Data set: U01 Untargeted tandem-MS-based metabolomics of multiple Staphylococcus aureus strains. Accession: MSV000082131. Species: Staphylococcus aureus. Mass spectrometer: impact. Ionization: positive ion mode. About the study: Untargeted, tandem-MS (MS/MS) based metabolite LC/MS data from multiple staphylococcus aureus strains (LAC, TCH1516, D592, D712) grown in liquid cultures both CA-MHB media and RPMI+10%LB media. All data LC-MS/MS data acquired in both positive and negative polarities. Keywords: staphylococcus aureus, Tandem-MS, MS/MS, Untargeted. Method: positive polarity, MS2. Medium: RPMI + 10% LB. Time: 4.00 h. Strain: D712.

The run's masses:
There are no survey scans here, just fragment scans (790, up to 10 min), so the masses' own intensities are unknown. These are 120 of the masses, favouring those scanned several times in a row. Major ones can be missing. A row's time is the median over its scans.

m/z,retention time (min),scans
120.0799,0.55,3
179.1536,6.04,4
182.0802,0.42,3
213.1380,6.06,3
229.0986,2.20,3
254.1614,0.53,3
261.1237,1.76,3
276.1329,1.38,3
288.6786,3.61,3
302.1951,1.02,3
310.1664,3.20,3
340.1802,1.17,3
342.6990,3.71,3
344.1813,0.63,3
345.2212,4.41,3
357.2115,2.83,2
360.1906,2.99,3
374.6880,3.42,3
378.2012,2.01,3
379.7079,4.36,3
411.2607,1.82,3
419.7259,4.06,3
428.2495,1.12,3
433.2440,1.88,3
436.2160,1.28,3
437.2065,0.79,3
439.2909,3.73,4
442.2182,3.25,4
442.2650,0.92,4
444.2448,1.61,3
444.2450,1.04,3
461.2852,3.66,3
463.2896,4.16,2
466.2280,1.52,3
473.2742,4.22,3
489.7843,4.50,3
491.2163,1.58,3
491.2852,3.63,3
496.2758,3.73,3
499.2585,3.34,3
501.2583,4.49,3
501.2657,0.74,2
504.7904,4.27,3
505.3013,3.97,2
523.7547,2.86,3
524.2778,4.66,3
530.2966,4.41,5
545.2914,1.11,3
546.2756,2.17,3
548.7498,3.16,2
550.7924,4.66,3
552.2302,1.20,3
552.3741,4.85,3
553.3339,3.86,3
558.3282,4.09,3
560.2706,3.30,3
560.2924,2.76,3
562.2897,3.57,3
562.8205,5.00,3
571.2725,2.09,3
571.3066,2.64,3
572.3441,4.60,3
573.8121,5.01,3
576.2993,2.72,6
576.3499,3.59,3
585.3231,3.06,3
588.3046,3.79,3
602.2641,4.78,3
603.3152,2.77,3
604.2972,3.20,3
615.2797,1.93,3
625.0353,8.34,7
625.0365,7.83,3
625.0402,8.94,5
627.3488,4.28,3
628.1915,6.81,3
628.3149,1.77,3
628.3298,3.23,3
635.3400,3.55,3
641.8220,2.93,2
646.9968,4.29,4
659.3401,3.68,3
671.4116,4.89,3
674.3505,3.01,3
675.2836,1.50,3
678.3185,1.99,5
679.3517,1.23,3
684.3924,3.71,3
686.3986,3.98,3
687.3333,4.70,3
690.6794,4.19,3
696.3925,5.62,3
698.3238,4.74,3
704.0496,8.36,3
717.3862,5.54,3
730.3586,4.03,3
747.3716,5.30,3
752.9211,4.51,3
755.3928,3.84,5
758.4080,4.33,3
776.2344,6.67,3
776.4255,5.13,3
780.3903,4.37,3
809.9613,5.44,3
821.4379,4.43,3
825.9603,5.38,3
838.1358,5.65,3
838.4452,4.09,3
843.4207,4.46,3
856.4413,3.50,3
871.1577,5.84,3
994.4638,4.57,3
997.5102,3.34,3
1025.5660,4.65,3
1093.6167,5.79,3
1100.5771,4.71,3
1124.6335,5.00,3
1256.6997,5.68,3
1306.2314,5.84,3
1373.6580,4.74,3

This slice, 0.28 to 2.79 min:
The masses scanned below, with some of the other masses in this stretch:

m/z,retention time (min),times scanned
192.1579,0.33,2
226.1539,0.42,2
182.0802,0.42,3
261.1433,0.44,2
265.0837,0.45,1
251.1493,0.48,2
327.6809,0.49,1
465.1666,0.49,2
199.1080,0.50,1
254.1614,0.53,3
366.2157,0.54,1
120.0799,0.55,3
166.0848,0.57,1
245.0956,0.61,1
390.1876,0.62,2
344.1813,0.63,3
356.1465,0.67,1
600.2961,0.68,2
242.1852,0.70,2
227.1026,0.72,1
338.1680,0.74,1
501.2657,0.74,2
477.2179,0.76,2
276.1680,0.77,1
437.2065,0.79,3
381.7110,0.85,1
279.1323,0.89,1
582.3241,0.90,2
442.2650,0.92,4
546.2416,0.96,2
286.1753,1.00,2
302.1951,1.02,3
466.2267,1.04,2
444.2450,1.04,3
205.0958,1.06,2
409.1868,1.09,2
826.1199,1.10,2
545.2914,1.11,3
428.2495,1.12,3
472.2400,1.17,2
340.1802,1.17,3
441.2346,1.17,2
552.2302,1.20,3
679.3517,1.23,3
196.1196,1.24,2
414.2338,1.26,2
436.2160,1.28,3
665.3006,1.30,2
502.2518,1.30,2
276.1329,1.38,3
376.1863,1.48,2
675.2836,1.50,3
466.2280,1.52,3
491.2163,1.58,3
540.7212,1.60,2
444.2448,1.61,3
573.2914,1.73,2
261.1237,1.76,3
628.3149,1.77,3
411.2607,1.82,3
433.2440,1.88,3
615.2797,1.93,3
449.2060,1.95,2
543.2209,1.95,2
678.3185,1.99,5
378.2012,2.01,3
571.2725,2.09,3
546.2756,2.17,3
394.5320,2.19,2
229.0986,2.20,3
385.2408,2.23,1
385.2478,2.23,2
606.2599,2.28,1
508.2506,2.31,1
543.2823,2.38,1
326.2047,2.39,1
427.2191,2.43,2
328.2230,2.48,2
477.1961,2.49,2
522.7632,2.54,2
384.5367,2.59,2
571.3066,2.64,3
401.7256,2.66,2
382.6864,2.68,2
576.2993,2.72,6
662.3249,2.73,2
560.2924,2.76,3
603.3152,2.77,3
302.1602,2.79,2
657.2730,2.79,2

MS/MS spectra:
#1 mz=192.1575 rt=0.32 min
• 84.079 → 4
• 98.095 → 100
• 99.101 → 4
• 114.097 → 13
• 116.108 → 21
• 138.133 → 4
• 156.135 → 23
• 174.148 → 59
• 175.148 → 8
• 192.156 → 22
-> [M+H]+ of C9H21NO3, probably Triisopropanolamine, CC(O)CN(CC(C)O)CC(C)O. Likely class: Organonitrogen compounds. This scan alone may not settle the call.
Structure candidates for C9H21NO3 [M+H]+, most likely first: Triisopropanolamine, CC(O)CN(CC(C)O)CC(C)O, p=0.81; something else, p=0.19
Peak assignments: m/z 98.095 C6H12N+; m/z 174.148 C9H20NO2+

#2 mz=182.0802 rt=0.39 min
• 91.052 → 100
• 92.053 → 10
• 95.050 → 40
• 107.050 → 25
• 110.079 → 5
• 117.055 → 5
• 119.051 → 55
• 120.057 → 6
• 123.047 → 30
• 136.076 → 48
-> Composition C9H12NO3+; not identified further. This scan alone may not settle the call. Some main peaks are unassigned, so the spectrum may be mixed.

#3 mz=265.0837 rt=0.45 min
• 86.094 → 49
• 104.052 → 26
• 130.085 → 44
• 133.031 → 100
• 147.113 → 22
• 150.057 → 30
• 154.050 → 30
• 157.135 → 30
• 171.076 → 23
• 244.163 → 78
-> Likely formula C9H16N2O5S ([M+H]+, ion C9H17N2O5S+).
Structure candidates for C9H16N2O5S [M+H]+, most likely first: CSCCC(NC(=O)CC(N)C(=O)O)C(=O)O, p=0.13; something else, p=0.87
Peak assignments: m/z 104.052 C4H10NS+; m/z 130.085 C6H12NO2+; m/z 133.031 C5H9O2S+; m/z 147.113 C6H15N2O2+; m/z 150.057 C5H12NO2S+; m/z 154.050 C7H8NO3+; m/z 171.076 C7H11N2O3+

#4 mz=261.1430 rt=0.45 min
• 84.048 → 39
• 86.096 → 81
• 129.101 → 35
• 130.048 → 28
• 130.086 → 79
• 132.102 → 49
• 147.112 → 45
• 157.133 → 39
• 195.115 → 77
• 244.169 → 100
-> Likely formula C11H20N2O5 ([M+H]+, ion C11H21N2O5+).

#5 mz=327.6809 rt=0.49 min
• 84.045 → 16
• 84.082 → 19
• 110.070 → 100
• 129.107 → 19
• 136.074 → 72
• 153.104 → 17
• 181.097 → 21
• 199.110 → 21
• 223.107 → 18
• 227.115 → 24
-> By mass alone: 84.045 C4H6NO+. Possible markers: 84.045 (glutamate or glutamine fragment). No formula scored well. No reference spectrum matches.

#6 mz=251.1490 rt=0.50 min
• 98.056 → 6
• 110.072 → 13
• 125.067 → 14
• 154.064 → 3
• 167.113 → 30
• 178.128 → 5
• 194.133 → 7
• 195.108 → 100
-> Best ion formula, uncertain: C12H19N4O2+. This scan alone may not settle the call. Some main peaks are unassigned, so the spectrum may be mixed.

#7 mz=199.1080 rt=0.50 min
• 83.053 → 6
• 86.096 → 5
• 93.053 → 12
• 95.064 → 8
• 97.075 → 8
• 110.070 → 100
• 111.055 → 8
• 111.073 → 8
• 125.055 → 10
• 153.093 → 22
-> Best ion formula, uncertain: C9H15N2O3+. This scan alone may not settle the call.

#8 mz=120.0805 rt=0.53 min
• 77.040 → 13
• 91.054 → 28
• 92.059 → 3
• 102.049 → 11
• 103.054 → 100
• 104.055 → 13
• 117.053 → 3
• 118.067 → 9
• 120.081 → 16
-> Composition C8H10N+; not identified further. This scan alone may not settle the call.
Peak assignments: m/z 91.054 C7H7+; m/z 103.054 C8H7+; m/z 120.081 C8H10N+ (precursor)

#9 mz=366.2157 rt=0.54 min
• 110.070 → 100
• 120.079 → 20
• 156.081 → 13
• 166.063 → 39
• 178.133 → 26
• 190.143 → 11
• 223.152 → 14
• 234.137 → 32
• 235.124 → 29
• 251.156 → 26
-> Likely formula C17H27N5O4 ([M+H]+, ion C17H28N5O4+). This scan alone may not settle the call.
Structure candidates for C17H27N5O4 [M+H]+, most likely first: CC(C)CC(N)C(=O)NC(Cc1cnc[nH]1)C(=O)N1CCCC1C(=O)O, p=0.38; CCC(C)C(N)C(=O)NC(Cc1cnc[nH]1)C(=O)N1CCCC1C(=O)O, p=0.09; something else, p=0.53
Peak assignments: m/z 110.070 C5H8N3+; m/z 120.079 C8H10N+; m/z 156.081 C11H10N+; m/z 166.063 C12H8N+; m/z 178.133 C10H16N3+; m/z 190.143 C9H20NO3+

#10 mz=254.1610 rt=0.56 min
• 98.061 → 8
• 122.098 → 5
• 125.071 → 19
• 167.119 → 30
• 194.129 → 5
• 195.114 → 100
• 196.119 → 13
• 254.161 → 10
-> Composition C11H20N5O2+; not identified further. This scan alone may not settle the call.

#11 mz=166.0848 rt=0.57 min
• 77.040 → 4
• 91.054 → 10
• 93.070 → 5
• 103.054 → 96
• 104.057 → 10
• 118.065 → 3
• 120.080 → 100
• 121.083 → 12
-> [M+H]+ of C9H11NO2; best candidate, uncertain: Phenylalanine, NC(Cc1ccccc1)C(=O)O.
Structure candidates for C9H11NO2 [M+H]+, most likely first: Phenylalanine, NC(Cc1ccccc1)C(=O)O, p=0.67; something else, p=0.33
Peak assignments: m/z 91.054 C7H7+; m/z 93.070 C7H9+; m/z 103.054 C8H7+; m/z 120.080 C8H10N+

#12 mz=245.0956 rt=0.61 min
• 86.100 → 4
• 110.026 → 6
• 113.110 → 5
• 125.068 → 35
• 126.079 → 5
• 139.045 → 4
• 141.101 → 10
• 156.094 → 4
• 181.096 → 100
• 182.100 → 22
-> Tentatively Cyclo(L-Pro-OMet), C[S+]([O-])CCC1NC(=O)C2CCCN2C1=O or a related isomer (C10H16N2O3S, [M+H]+). Likely class: Carboxylic acids and derivatives.
Peak assignments: m/z 110.026 C2H8NO2S+; m/z 141.101 C7H13N2O+; m/z 181.096 C9H13N2O2+

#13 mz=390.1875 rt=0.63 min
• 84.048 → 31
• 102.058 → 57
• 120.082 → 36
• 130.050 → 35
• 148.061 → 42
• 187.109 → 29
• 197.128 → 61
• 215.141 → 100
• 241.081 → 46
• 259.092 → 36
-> Likely formula C16H27N3O8 ([M+H]+, ion C16H28N3O8+).
Structure candidates for C16H27N3O8 [M+H]+, most likely first: Glu-Leu-Glu, CC(C)CC(NC(=O)C(N)CCC(=O)O)C(=O)NC(CCC(=O)O)C(=O)O, p=0.13; something else, p=0.87
Peak assignments: m/z 130.050 C5H8NO3+; m/z 148.061 C5H10NO4+; m/z 197.128 C10H17N2O2+; m/z 215.141 C15H19O+; m/z 241.081 C10H13N2O5+; m/z 259.092 C10H15N2O6+

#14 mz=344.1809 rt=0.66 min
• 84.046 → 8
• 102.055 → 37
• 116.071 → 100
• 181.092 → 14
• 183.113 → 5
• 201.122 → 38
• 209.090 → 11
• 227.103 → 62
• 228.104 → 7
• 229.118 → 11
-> Tentatively Glu-Val-Pro, CC(C)C(NC(=O)C(N)CCC(=O)O)C(=O)N1CCCC1C(=O)O or a related isomer (C15H25N3O6, [M+H]+). Likely class: Carboxylic acids and derivatives.
Peak assignments: m/z 102.055 C4H8NO2+; m/z 116.071 C5H10NO2+; m/z 183.113 C9H15N2O2+; m/z 201.122 C9H17N2O3+; m/z 209.090 C10H13N2O3+; m/z 227.103 C10H15N2O4+; m/z 229.118 C10H17N2O4+

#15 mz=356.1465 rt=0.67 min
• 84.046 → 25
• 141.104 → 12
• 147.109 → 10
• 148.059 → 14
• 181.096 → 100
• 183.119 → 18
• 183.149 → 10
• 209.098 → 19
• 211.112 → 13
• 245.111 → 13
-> Likely formula C15H21N3O7 ([M+H]+, ion C15H22N3O7+). This scan alone may not settle the call.
Peak assignments: m/z 148.059 C5H10NO4+; m/z 181.096 C9H13N2O2+; m/z 183.149 C10H19N2O+; m/z 245.111 C10H17N2O5+

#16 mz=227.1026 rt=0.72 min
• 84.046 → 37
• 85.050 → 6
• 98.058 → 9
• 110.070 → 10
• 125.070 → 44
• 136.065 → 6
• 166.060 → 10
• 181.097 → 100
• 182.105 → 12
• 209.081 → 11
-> Likely formula C10H14N2O4 ([M+H]+, ion C10H15N2O4+). Likely class: Carboxylic acids and derivatives. This scan alone may not settle the call.
Structure candidates for C10H14N2O4 [M+H]+, most likely first: Cyclo(Pro-Glu), O=C(O)CCC1NC(=O)C2CCCN2C1=O, p=0.45; something else, p=0.55
Peak assignments: m/z 125.070 C6H9N2O+; m/z 181.097 C9H13N2O2+

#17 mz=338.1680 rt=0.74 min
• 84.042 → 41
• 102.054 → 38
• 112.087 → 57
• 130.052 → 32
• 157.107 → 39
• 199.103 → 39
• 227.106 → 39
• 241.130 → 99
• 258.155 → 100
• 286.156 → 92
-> By mass alone: 102.054 C4H8NO2+. No formula scored well. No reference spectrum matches.

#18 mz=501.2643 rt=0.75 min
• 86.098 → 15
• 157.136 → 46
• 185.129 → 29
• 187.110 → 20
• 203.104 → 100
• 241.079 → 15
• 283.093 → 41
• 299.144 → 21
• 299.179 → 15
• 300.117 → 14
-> Likely formula C21H36N6O8 ([M+H]+, ion C21H37N6O8+). Likely class: Polypeptides. This scan alone may not settle the call.
Structure candidates for C21H36N6O8 [M+H]+, most likely first: CC(C)CC(NC(=O)C(C)N)C(=O)NC(CC(N)=O)C(=O)N1CCCC1C(=O)NC(CO)C(=O)O (in silico), p=0.06; CCC(C)C(NC(=O)C(C)N)C(=O)NC(CC(N)=O)C(=O)N1CCCC1C(=O)NC(CO)C(=O)O (in silico), p=0.04; something else, p=0.90
Peak assignments: m/z 185.129 C9H17N2O2+; m/z 283.093 C12H15N2O6+; m/z 300.117 C12H18N3O6+

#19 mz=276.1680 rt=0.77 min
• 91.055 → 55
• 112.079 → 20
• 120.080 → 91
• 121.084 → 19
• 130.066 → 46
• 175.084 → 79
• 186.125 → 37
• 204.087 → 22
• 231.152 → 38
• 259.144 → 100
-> Composition C15H22N3O2+; not identified further. This scan alone may not settle the call.

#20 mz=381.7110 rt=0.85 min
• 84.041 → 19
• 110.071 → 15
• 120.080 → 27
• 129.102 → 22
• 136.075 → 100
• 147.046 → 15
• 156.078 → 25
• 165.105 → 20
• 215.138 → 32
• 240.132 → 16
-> By mass alone: 120.080 C8H10N+. Possible markers: 120.080 (phenylalanine immonium). No formula scored well. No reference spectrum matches.

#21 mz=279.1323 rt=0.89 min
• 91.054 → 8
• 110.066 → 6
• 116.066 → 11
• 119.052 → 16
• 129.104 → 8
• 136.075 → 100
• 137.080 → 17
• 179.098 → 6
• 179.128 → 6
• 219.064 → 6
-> Likely formula C14H18N2O4 ([M+H]+, ion C14H19N2O4+). Likely class: Carboxylic acids and derivatives.
Peak assignments: m/z 91.054 C7H7+; m/z 136.075 C8H10NO+; m/z 219.064 C12H11O4+

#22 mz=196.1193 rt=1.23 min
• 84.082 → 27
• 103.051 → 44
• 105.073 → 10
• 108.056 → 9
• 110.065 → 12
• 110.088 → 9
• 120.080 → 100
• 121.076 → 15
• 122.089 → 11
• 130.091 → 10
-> By mass alone: 120.080 C8H10N+. Possible markers: 120.080 (phenylalanine immonium). No formula scored well. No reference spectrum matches.

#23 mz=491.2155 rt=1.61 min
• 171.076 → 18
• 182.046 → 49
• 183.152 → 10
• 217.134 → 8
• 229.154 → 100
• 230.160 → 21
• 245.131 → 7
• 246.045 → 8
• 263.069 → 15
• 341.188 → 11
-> Likely formula C20H34N4O8S ([M+H]+, ion C20H35N4O8S+). Likely class: Polypeptides.
Peak assignments: m/z 171.076 C7H11N2O3+; m/z 217.134 C13H17N2O+; m/z 229.154 C11H21N2O3+

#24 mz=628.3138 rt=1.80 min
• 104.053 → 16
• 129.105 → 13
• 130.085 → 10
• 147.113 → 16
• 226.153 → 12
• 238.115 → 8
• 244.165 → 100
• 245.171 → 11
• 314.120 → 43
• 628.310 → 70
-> Likely formula C27H45N7O8S ([M+H]+, ion C27H46N7O8S+). Likely class: Polypeptides.
Structure candidates for C27H45N7O8S [M+H]+, most likely first: CSCCC(NC(=O)C(C)NC(=O)C1CCC(=O)N1)C(=O)NC(C)C(=O)N1CCCC1C(=O)NC(CCCCN)C(=O)O (in silico), p=0.20; something else, p=0.80
Peak assignments: m/z 104.053 C4H10NS+; m/z 130.085 C6H12NO2+; m/z 147.113 C6H15N2O2+; m/z 244.165 C11H22N3O3+; m/z 628.310 C27H46N7O8S+ (precursor)

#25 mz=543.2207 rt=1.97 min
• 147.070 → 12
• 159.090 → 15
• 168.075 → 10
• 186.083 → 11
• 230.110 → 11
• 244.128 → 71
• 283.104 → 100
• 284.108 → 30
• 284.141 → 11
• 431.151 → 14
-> Composition C28H32N4NaO6+; not identified further.
Peak assignments: m/z 159.090 C10H11N2+; m/z 168.075 C7H10N3O2+; m/z 186.083 C5H13N3NaO3+; m/z 230.110 C7H17N3NaO4+

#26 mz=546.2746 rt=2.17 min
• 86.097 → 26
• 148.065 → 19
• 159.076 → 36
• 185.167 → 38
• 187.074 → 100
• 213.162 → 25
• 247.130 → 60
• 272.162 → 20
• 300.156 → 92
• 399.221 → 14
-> Likely formula C23H39N5O10 ([M+H]+, ion C23H40N5O10+).
Peak assignments: m/z 86.097 C5H12N+; m/z 159.076 C6H11N2O3+; m/z 187.074 C12H11O2+; m/z 213.162 C16H21+

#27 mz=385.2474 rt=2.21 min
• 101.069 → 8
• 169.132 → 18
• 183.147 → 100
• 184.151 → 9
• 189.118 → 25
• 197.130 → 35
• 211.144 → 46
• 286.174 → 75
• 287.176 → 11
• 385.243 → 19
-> Likely formula C18H32N4O5 ([M+H]+, ion C18H33N4O5+). Likely class: Polypeptides.
Peak assignments: m/z 101.069 C4H9N2O+; m/z 169.132 C9H17N2O+; m/z 183.147 C10H19N2O+; m/z 211.144 C11H19N2O2+; m/z 286.174 C13H24N3O4+; m/z 385.243 C18H33N4O5+ (precursor)

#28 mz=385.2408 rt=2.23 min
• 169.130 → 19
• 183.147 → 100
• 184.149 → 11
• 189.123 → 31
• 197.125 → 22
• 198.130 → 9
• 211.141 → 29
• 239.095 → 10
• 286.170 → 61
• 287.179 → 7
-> Likely formula C18H32N4O5 ([M+H]+, ion C18H33N4O5+). Likely class: Polypeptides.
Structure candidates for C18H32N4O5 [M+H]+, most likely first: CC(C)CC(NC(=O)C1CCCN1C(=O)C(N)C(C)C)C(=O)NCC(=O)O (in silico), p=0.17; CCC(C)C(NC(=O)C1CCCN1C(=O)C(N)C(C)C)C(=O)NCC(=O)O (in silico), p=0.05; something else, p=0.78
Peak assignments: m/z 183.147 C10H19N2O+; m/z 189.123 C8H17N2O3+; m/z 197.125 C5H17N4O4+; m/z 211.141 C11H19N2O2+

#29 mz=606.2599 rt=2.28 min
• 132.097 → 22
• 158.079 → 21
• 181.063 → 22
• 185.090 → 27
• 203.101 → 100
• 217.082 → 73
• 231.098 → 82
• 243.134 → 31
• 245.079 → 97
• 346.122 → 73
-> Likely formula C24H39N5O13 ([M+H]+, ion C24H40N5O13+).
Structure candidates for C24H39N5O13 [M+H]+, most likely first: CCC(C)C(NC(=O)C(CCC(=O)O)NC(=O)C(CC(=O)O)NC(=O)C(CCC(=O)O)NC(=O)C(N)C(C)O)C(=O)O (in silico), p=0.06; CC(C)CC(NC(=O)C(CCC(=O)O)NC(=O)C(CC(=O)O)NC(=O)C(CCC(=O)O)NC(=O)C(N)C(C)O)C(=O)O (in silico), p=0.04; something else, p=0.90
Peak assignments: m/z 181.063 C13H9O+; m/z 185.090 C8H13N2O3+; m/z 203.101 C8H15N2O4+; m/z 217.082 C8H13N2O5+; m/z 243.134 C11H19N2O4+; m/z 346.122 C13H20N3O8+

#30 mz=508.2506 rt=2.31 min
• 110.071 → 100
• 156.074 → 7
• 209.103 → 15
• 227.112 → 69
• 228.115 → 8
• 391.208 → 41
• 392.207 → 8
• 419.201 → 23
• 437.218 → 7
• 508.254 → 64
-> Likely formula C22H33N7O7 ([M+H]+, ion C22H34N7O7+). Likely class: Polypeptides.
Structure candidates for C22H33N7O7 [M+H]+, most likely first: CCC(C)C(NC(=O)CNC(=O)C1CCC(=O)N1)C(=O)NC(Cc1cnc[nH]1)C(=O)NC(C)C(=O)O (in silico), p=0.21; something else, p=0.79
Peak assignments: m/z 110.071 C5H8N3+; m/z 391.208 C18H27N6O4+; m/z 419.201 C19H27N6O5+; m/z 508.254 C22H34N7O7+ (precursor)

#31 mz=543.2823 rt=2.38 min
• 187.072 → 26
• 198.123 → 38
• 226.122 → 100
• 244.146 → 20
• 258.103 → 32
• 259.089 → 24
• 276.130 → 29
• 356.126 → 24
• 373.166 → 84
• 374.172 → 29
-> No formula scored well. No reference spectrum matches.

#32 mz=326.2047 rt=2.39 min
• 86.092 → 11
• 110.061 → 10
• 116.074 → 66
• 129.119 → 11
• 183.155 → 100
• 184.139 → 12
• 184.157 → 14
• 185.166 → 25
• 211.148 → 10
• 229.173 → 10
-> Best ion formula, uncertain: C16H28N3O4+. This scan alone may not settle the call. Some main peaks are unassigned, so the spectrum may be mixed.

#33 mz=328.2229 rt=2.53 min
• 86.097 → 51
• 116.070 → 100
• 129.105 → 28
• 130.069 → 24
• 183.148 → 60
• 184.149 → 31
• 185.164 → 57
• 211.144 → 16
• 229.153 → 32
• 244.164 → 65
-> Likely formula C16H29N3O4 ([M+H]+, ion C16H30N3O4+).
Structure candidates for C16H29N3O4 [M+H]+, most likely first: Val-Ile-Pro, CCC(C)C(NC(=O)C(N)C(C)C)C(=O)N1CCCC1C(=O)O, p=0.07; Ile-Val-Pro, CCC(C)C(N)C(=O)NC(C(=O)N1CCCC1C(=O)O)C(C)C, p=0.06; Leu-Val-Pro, CC(C)CC(N)C(=O)NC(C(=O)N1CCCC1C(=O)O)C(C)C, p=0.05; Val-Leu-Pro, CC(C)CC(NC(=O)C(N)C(C)C)C(=O)N1CCCC1C(=O)O, p=0.03; something else, p=0.79
Peak assignments: m/z 86.097 C5H12N+; m/z 116.070 C5H10NO2+; m/z 183.148 C10H19N2O+; m/z 185.164 C10H21N2O+; m/z 211.144 C11H19N2O2+; m/z 229.153 C11H21N2O3+; m/z 244.164 C11H22N3O3+

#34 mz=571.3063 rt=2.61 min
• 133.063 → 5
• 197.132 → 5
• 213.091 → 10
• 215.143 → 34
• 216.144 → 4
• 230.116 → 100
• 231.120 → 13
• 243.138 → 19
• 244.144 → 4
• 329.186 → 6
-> Likely formula C25H42N6O9 ([M+H]+, ion C25H43N6O9+). Likely class: Polypeptides.
Structure candidates for C25H42N6O9 [M+H]+, most likely first: CCC(C)C(NC(=O)C(N)CCC(=O)O)C(=O)NC(C(=O)N1CCCC1C(=O)NC(CC(N)=O)C(=O)O)C(C)C, p=0.49; something else, p=0.51
Peak assignments: m/z 133.063 C9H9O+; m/z 197.132 C15H17+; m/z 215.143 C15H19O+; m/z 230.116 C14H16NO2+

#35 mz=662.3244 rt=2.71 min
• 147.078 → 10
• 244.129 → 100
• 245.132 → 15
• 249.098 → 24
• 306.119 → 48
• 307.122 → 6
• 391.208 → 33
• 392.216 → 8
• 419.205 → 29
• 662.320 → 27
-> Likely formula C29H43N9O9 ([M+H]+, ion C29H44N9O9+). Likely class: Polypeptides.
Structure candidates for C29H43N9O9 [M+H]+, most likely first: CC(C)CC(NC(=O)CNC(=O)C(Cc1cnc[nH]1)NC(=O)C1CCC(=O)N1)C(=O)N1CCCC1C(=O)NC(CCC(N)=O)C(=O)O (in silico), p=0.12; CCC(C)C(NC(=O)CNC(=O)C(Cc1cnc[nH]1)NC(=O)C1CCC(=O)N1)C(=O)N1CCCC1C(=O)NC(CCC(N)=O)C(=O)O (in silico), p=0.09; something else, p=0.79
Peak assignments: m/z 249.098 C11H13N4O3+

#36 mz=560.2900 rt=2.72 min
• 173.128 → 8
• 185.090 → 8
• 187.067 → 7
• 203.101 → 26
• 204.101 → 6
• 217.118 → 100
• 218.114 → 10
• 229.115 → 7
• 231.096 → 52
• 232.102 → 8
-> Likely formula C24H41N5O10 ([M+H]+, ion C24H42N5O10+). Likely class: Polypeptides.
Structure candidates for C24H41N5O10 [M+H]+, most likely first: CCC(C)C(NC(=O)C(CCC(=O)O)NC(=O)C(N)C(C)O)C(=O)N1CCCC1C(=O)NC(C(=O)O)C(C)O (in silico), p=0.12; CC(C)CC(NC(=O)C(CCC(=O)O)NC(=O)C(N)C(C)O)C(=O)N1CCCC1C(=O)NC(C(=O)O)C(C)O (in silico), p=0.07; something else, p=0.81
Peak assignments: m/z 173.128 C8H17N2O2+; m/z 185.090 C8H13N2O3+; m/z 203.101 C8H15N2O4+; m/z 217.118 C9H17N2O4+; m/z 231.096 C9H15N2O5+

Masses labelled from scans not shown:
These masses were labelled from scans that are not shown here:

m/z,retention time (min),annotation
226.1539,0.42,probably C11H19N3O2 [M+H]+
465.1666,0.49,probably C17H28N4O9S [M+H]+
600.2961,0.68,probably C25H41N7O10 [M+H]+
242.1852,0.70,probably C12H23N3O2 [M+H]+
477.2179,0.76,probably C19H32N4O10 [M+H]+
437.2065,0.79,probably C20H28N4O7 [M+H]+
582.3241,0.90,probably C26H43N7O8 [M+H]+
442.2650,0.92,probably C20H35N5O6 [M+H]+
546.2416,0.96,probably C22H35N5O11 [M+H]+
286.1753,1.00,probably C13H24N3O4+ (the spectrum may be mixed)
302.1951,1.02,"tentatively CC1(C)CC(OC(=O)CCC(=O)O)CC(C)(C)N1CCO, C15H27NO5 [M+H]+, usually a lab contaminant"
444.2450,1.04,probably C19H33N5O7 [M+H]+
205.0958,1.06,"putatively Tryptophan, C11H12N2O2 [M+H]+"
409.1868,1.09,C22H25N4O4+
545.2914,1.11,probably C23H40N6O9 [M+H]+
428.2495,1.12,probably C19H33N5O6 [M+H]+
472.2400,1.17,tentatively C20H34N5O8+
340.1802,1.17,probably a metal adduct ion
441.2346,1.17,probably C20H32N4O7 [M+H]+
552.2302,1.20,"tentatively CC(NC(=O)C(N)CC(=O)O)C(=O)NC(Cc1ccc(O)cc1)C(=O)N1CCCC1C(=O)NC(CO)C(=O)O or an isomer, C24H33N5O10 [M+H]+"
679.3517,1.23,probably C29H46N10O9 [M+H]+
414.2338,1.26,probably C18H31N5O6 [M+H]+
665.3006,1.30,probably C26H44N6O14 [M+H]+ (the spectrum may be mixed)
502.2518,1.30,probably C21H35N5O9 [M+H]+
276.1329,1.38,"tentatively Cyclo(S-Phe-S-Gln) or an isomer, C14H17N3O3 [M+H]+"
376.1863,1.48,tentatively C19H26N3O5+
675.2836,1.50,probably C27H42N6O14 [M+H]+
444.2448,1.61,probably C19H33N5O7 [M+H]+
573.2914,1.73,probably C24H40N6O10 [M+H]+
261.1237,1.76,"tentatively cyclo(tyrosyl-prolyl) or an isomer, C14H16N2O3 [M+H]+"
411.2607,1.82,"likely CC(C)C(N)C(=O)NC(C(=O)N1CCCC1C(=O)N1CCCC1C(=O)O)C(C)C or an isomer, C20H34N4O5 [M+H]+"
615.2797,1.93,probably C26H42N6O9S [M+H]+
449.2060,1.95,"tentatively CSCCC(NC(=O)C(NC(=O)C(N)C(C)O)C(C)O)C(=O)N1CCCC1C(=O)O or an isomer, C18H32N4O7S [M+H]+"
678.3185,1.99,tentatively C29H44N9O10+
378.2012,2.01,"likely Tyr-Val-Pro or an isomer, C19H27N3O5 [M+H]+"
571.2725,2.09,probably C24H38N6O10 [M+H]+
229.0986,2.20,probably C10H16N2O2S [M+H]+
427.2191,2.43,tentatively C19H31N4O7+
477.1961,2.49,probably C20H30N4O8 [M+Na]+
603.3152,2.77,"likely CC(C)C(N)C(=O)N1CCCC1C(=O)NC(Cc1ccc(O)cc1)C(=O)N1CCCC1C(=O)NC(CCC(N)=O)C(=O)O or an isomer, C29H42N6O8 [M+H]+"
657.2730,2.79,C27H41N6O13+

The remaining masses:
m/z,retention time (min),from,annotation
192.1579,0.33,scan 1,"likely Triisopropanolamine, C9H21NO3 [M+H]+, usually a lab contaminant"
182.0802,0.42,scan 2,probably C9H12NO3+ (the spectrum may be mixed)
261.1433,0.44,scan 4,probably C11H20N2O5 [M+H]+
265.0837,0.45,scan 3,probably C9H16N2O5S [M+H]+
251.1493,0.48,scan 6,tentatively C12H19N4O2+ (the spectrum may be mixed)
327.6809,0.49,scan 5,unassigned
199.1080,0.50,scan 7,tentatively C9H15N2O3+
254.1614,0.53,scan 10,probably C11H20N5O2+
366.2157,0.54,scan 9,probably C17H27N5O4 [M+H]+
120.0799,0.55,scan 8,probably C8H10N+
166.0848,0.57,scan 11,"tentatively Phenylalanine, C9H11NO2 [M+H]+"
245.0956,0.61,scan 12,"tentatively Cyclo(L-Pro-OMet) or an isomer, C10H16N2O3S [M+H]+"
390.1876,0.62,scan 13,probably C16H27N3O8 [M+H]+
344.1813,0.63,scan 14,"tentatively Glu-Val-Pro or an isomer, C15H25N3O6 [M+H]+"
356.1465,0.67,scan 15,probably C15H21N3O7 [M+H]+
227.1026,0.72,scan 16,probably C10H14N2O4 [M+H]+
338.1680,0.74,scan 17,unassigned
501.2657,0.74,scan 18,probably C21H36N6O8 [M+H]+
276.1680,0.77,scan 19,probably C15H22N3O2+
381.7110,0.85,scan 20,unassigned
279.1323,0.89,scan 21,probably C14H18N2O4 [M+H]+
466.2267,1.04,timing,probably [M+Na]+ of the molecule that gives 444.2450 (C19H33N5O7)
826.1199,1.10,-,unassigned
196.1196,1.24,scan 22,unassigned
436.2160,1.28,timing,probably [M+Na]+ of the molecule that gives 414.2338 (C18H31N5O6)
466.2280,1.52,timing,probably [M+Na]+ of the molecule that gives 444.2448 (C19H33N5O7)
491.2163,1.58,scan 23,probably C20H34N4O8S [M+H]+
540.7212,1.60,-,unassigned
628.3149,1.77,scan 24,probably C27H45N7O8S [M+H]+
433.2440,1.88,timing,probably [M+Na]+ of the molecule that gives 411.2607 (C20H34N4O5)
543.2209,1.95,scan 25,C28H32N4NaO6+
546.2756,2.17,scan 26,probably C23H39N5O10 [M+H]+
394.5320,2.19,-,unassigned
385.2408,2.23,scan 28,probably C18H32N4O5 [M+H]+
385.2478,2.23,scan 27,probably C18H32N4O5 [M+H]+
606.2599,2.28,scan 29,probably C24H39N5O13 [M+H]+
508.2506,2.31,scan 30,probably C22H33N7O7 [M+H]+
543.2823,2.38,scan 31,unassigned
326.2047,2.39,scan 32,tentatively C16H28N3O4+ (the spectrum may be mixed)
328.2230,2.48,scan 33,probably C16H29N3O4 [M+H]+
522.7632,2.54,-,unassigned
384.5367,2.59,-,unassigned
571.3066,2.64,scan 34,probably C25H42N6O9 [M+H]+
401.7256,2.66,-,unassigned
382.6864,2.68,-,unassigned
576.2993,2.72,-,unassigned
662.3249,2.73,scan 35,probably C29H43N9O9 [M+H]+
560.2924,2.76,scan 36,probably C24H41N5O10 [M+H]+
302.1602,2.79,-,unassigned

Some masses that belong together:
- At 1.04 min, 2 masses probably come from one molecule, C19H33N5O7: 444.2450 [M+H]+ and 466.2267 [M+Na]+.
- At 1.26 min, 2 masses probably come from one molecule, C18H31N5O6: 414.2338 [M+H]+ and 436.2160 [M+Na]+.
- At 1.61 min, 2 masses probably come from one molecule, C19H33N5O7: 444.2448 [M+H]+ and 466.2280 [M+Na]+.
- At 1.82 min, 2 masses probably come from one molecule, likely CC(C)C(N)C(=O)NC(C(=O)N1CCCC1C(=O)N1CCCC1C(=O)O)C(C)C or an isomer (C20H34N4O5): 411.2607 [M+H]+ and 433.2440 [M+Na]+.